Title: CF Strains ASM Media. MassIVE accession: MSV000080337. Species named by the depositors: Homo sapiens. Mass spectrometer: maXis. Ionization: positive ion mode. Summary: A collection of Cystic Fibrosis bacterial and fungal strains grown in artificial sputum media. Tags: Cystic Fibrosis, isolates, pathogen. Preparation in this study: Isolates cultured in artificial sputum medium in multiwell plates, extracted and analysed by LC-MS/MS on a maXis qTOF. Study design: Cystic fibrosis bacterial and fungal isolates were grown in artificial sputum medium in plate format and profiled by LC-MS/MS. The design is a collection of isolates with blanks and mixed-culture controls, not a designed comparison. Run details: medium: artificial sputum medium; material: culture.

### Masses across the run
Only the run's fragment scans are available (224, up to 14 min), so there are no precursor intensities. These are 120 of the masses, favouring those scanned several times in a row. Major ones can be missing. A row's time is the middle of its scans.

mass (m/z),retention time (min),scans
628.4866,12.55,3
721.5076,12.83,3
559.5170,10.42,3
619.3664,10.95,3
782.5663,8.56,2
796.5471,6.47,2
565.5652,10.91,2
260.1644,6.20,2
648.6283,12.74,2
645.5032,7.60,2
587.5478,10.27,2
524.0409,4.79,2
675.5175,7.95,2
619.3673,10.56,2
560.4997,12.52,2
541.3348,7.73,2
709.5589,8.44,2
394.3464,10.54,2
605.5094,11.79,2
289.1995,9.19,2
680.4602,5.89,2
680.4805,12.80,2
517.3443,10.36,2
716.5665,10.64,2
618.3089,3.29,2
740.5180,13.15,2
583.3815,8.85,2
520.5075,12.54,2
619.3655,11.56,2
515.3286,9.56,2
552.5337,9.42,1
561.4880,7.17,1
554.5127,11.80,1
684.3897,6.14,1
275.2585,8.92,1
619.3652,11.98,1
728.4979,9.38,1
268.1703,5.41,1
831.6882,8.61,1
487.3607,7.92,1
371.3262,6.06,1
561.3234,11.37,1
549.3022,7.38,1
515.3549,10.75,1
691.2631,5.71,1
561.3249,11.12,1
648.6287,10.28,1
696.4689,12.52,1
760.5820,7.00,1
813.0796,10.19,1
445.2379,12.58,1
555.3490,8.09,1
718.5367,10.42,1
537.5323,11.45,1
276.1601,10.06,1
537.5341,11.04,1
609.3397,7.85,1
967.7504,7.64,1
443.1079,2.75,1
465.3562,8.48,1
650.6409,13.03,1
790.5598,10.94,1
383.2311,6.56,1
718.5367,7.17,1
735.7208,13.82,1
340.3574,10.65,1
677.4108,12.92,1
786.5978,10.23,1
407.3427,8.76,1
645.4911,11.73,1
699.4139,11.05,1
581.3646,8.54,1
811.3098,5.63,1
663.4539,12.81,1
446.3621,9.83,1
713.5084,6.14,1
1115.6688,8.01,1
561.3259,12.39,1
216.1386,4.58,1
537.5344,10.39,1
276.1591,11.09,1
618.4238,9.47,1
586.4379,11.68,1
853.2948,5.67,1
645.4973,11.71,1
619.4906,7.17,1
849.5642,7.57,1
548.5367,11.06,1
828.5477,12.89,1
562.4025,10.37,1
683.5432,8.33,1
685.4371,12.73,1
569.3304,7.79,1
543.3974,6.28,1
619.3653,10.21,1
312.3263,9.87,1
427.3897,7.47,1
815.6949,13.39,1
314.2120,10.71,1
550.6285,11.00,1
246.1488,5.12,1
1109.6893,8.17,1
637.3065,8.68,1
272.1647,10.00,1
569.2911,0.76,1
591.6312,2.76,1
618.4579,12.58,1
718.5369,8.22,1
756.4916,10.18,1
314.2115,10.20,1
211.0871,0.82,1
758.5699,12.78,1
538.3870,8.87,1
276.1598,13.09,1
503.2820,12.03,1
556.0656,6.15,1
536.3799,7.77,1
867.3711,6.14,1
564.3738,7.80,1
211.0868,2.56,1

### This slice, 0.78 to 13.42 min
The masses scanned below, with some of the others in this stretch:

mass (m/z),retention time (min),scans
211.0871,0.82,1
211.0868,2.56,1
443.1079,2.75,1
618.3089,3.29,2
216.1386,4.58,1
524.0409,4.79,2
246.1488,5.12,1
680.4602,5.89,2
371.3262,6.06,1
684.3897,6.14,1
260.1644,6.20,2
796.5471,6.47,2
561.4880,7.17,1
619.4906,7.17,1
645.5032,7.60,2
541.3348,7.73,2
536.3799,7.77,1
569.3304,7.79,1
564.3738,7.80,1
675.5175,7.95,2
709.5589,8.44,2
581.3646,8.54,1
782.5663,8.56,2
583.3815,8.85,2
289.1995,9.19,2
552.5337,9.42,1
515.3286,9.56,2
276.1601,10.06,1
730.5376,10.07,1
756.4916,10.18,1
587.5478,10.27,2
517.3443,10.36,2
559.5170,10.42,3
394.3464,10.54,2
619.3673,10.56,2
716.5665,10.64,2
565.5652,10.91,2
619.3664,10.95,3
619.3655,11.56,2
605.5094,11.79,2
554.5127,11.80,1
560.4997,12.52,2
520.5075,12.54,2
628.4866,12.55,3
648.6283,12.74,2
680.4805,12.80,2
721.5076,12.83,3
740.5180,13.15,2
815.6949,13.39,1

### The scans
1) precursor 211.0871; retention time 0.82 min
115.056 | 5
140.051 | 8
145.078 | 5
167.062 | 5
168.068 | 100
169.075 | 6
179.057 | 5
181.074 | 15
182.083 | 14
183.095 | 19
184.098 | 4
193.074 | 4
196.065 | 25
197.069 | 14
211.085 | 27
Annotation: Level 2: Pyocyanin | C13H10N2O | [M+H]+ | Cn1c2cccc(=O)c-2nc2ccccc21.
Assigned peaks: 140.051 C10H6N+; 167.062 C11H7N2+; 169.075 C11H9N2+; 197.069 C12H9N2O+; 211.085 C13H11N2O+ precursor

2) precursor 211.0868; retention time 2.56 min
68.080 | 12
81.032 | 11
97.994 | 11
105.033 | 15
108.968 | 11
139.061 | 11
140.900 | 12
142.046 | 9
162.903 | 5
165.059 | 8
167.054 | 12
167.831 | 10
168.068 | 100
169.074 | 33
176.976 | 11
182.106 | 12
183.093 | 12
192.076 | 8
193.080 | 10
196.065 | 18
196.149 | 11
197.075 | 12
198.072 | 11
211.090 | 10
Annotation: Ion C13H11N2O+, likely [M+H]+ of C13H10N2O; structure open.

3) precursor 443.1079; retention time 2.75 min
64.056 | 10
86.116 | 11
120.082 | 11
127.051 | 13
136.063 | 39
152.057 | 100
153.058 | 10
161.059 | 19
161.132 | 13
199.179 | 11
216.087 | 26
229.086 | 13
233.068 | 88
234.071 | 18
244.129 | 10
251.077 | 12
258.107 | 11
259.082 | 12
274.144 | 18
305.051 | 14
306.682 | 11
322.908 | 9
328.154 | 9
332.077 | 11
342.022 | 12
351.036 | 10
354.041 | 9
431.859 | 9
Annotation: No confident formula. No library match.

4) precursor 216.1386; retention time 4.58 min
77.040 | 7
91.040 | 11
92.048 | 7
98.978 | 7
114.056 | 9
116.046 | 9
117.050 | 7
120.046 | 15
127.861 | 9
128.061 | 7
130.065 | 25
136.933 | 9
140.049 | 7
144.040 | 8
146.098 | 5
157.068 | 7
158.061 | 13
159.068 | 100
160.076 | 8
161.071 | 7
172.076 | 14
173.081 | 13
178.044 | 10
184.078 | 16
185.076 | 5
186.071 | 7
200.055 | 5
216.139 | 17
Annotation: Ion C14H18NO+, likely [M+H]+ of C14H17NO; structure open. (p = 0.99). Class: Quinolines and derivatives.
Assigned peaks: 130.065 C9H8N+; 146.098 C10H12N+; 158.061 C10H8NO+; 160.076 C10H10NO+; 172.076 C11H10NO+; 216.139 C14H18NO+ precursor
Possible structures for C14H17NO [M+H]+ (probability): Pseudane V, CCCCCc1cc(=O)c2ccccc2[nH]1 0.32; 2-isopentylquinoline-4-one, CC(C)CCc1cc(=O)c2ccccc2[nH]1 0.07; other 0.61

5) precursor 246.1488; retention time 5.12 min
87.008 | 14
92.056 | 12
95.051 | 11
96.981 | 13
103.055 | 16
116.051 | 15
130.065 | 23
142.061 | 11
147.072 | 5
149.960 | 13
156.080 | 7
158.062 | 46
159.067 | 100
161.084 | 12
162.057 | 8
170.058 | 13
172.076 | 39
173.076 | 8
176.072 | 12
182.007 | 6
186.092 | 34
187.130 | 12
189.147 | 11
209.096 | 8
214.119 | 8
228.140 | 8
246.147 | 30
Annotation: Ion C15H20NO2+, likely [M+H]+ of C15H19NO2; structure open. (p = 0.91).
Assigned peaks: 103.055 C8H7+; 116.051 C8H6N+; 130.065 C9H8N+; 156.080 C11H10N+; 172.076 C11H10NO+; 186.092 C12H12NO+; 228.140 C15H18NO+; 246.147 C15H20NO2+ precursor
Possible structures for C15H19NO2 [M+H]+ (probability): 2-(pentoxymethyl)-1H-quinolin-4-one, CCCCCOCc1cc(=O)c2ccccc2[nH]1 0.07; 2-(4-ethoxybutyl)-1H-quinolin-4-one, CCOCCCCc1cc(=O)c2ccccc2[nH]1 0.06; CC(C)C(C)(O)Cc1cc(=O)c2ccccc2[nH]1 (in silico) 0.05; CC(C)C(C)C(O)c1cc(=O)c2ccccc2[nH]1 (in silico) 0.03; other 0.79

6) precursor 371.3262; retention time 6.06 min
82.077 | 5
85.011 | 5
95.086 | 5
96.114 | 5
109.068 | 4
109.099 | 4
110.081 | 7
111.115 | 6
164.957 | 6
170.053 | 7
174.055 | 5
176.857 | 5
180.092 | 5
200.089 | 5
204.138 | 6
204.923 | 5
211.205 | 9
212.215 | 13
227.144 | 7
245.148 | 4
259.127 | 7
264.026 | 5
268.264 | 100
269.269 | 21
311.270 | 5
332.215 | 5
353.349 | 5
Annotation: Composition C21H43N2O3+; not identified further. (p = 0.95).
Assigned peaks: 95.086 C7H11+; 204.138 C13H18NO+; 211.205 C14H27O+; 268.264 C17H34NO+; 311.270 C18H35N2O2+

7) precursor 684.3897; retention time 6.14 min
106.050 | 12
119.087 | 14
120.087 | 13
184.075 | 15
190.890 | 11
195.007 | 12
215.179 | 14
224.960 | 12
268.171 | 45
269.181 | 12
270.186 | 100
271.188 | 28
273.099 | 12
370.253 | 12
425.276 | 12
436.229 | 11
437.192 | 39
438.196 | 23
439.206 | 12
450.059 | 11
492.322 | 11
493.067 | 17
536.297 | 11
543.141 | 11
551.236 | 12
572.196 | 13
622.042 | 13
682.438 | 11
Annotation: Low-mass fragments fit 119.087 C9H11+, 106.050 C3H8NO3+. No confident formula. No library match.

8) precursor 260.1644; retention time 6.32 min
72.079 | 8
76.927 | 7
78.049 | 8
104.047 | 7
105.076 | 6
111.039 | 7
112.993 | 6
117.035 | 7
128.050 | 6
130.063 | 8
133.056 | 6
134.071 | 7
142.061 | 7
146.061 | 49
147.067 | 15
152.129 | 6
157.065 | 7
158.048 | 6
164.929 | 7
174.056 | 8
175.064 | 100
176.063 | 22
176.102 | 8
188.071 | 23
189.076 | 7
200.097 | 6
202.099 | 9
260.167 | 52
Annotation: Ion C16H22NO2+, likely [M+H]+ of C16H21NO2; structure open. (p = 0.98). Class: Quinolines and derivatives.
Assigned peaks: 117.035 C8H5O+; 128.050 C9H6N+; 146.061 C9H8NO+; 157.065 C11H9O+; 174.056 C10H8NO2+; 188.071 C11H10NO2+; 260.167 C16H22NO2+ precursor
Possible structures for C16H21NO2 [M+H]+ (probability): 2-heptyl-3-hydroxy-4(1H)-Quinolone, CCCCCCCc1nc2ccccc2c(O)c1O 0.32; other 0.68

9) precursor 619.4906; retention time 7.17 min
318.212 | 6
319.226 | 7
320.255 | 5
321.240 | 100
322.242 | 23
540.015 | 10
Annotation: Composition C36H68NaO6+; not identified further. (p = 0.90)

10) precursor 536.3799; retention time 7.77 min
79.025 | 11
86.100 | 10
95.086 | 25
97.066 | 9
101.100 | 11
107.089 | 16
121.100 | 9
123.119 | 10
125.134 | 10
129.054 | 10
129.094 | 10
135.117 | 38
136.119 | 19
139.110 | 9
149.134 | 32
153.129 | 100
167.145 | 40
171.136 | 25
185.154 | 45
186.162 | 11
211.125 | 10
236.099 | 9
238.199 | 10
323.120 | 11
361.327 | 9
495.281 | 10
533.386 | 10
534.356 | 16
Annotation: Ion formula probably C27H54NO9+. (p = 0.57).
Assigned peaks: 95.086 C7H11+; 97.066 C6H9O+; 125.134 C9H17+; 129.054 C6H9O3+; 135.117 C10H15+; 153.129 C10H17O+; 185.154 C11H21O2+

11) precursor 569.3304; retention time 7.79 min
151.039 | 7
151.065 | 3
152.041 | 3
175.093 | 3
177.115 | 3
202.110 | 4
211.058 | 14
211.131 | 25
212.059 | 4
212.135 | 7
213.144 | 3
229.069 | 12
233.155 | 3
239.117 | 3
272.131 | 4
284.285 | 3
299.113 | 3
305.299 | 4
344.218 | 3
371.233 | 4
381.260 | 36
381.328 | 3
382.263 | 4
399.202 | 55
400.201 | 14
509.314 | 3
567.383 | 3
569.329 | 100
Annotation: Ion formula probably C28H50NaO10+. (p = 0.82).
Assigned peaks: 151.039 C8H7O3+; 211.058 C8H12NaO5+; 211.131 C10H20NaO3+; 229.069 C8H14NaO6+; 233.155 C15H21O2+; 381.260 C20H38NaO5+; 509.314 C28H45O8+; 569.329 C28H50NaO10+ precursor

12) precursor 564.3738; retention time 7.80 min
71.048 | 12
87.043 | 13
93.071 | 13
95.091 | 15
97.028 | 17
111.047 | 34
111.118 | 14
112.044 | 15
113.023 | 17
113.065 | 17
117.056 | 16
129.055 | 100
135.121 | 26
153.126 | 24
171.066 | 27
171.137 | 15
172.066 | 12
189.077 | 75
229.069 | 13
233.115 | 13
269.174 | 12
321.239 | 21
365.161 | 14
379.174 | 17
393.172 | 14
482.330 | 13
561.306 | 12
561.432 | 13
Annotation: Ion formula probably C28H54NO10+. (p = 0.73).
Assigned peaks: 71.048 C4H7O+; 87.043 C4H7O2+; 93.071 C7H9+; 97.028 C5H5O2+; 111.118 C8H15+; 113.023 C5H5O3+; 117.056 C5H9O3+; 129.055 C6H9O3+; 153.126 C10H17O+; 171.066 C8H11O4+; 171.137 C10H19O2+; 189.077 C8H13O5+; 229.069 C10H13O6+; 269.174 C15H25O4+; 482.330 C23H48NO9+

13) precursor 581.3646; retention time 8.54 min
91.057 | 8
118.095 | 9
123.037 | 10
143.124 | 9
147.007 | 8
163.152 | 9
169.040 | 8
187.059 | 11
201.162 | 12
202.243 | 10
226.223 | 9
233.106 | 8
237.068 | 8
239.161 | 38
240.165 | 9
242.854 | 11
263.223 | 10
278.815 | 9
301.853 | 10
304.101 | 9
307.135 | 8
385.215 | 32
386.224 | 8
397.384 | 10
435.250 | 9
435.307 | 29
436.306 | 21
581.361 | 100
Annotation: Precursor loses C6H10O4 to 435.307. No confident formula. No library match.

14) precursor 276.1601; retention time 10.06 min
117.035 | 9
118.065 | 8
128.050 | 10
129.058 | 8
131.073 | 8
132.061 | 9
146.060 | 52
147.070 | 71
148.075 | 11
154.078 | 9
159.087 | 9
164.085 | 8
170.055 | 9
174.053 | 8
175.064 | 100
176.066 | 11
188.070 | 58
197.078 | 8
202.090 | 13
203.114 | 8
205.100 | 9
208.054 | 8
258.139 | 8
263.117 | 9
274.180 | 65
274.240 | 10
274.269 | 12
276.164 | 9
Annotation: Ion C16H22NO3+, likely [M+H]+ of C16H21NO3; structure open. (p = 0.97).
Assigned peaks: 118.065 C8H8N+; 128.050 C9H6N+; 146.060 C9H8NO+; 188.070 C11H10NO2+; 205.100 C16H13+

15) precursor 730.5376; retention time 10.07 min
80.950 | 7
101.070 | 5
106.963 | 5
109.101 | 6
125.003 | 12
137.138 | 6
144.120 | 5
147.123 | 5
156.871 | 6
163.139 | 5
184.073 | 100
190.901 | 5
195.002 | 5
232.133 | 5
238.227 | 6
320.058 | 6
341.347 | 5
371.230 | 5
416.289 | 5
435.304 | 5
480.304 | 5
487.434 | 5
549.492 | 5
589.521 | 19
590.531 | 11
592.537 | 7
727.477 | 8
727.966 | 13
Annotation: Composition C40H77NO8P+; not identified further. (p = 0.99). Class: Glycerophospholipids.
Assigned peaks: 109.101 C8H13+; 184.073 C5H15NO4P+; 232.133 C14H18NO2+; 416.289 C22H43NO4P+; 487.434 C29H59O5+; 589.521 C38H69O4+

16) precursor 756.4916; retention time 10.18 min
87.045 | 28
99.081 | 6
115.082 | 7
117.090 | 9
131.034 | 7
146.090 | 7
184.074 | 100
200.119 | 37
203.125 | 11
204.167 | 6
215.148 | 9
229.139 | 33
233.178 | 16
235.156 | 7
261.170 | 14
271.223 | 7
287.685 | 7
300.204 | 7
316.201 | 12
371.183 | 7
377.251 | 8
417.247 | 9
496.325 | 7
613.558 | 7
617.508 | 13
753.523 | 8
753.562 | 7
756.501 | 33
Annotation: Low-mass fragments fit 99.081 C6H11O+, 87.045 C4H7O2+. No confident formula. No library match.

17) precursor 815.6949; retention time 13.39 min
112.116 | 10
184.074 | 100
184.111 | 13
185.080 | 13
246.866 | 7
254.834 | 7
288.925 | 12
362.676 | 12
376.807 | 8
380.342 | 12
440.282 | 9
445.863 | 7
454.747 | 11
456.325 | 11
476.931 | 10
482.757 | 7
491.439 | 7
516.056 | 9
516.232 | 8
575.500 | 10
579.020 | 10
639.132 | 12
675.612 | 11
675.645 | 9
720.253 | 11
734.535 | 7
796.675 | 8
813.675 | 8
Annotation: Ion C47H96N2O6P+, likely [M+H]+ of C47H95N2O6P; structure open. This scan alone may not settle the call. (p = 0.80).
Assigned peaks: 675.612 C39H84N2O4P+

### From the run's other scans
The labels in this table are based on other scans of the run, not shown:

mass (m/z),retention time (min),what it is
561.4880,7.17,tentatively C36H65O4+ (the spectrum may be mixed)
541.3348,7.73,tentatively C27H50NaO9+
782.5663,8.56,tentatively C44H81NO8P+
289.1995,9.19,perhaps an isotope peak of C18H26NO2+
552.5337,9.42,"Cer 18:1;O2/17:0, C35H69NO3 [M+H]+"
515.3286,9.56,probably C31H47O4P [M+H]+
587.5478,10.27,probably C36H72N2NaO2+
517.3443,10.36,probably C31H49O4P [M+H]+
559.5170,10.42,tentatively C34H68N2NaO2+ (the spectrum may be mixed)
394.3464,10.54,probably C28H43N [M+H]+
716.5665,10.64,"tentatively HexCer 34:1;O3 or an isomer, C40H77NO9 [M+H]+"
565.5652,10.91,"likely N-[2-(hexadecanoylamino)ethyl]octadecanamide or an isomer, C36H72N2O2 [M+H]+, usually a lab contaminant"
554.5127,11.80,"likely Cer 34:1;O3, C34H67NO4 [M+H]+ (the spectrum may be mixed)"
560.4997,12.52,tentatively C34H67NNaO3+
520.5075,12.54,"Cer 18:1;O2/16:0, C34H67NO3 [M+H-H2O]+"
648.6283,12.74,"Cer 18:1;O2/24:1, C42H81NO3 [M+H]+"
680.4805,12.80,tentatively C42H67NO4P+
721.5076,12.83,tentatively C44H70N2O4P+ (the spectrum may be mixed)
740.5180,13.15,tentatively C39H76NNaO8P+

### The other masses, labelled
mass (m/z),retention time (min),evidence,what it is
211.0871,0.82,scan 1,"putatively Pyocyanin, C13H10N2O [M+H]+"
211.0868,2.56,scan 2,probably C13H10N2O [M+H]+
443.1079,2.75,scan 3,unlabelled
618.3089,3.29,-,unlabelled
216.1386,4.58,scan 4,probably C14H17NO [M+H]+
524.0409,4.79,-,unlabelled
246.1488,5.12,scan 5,probably C15H19NO2 [M+H]+
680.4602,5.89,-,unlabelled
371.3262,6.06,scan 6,C21H43N2O3+
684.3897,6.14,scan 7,unlabelled
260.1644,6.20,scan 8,probably C16H21NO2 [M+H]+
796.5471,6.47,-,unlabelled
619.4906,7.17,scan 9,C36H68NaO6+
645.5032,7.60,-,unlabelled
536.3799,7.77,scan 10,tentatively C27H54NO9+
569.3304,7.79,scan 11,tentatively C28H50NaO10+
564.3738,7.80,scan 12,tentatively C28H54NO10+
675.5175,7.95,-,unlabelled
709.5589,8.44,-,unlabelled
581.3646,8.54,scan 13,unlabelled
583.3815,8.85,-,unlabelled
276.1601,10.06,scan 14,probably C16H21NO3 [M+H]+
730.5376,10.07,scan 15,C40H77NO8P+
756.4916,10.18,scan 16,unlabelled
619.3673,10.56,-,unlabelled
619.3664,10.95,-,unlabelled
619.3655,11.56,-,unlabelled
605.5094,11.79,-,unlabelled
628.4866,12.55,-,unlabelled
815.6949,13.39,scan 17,probably C47H95N2O6P [M+H]+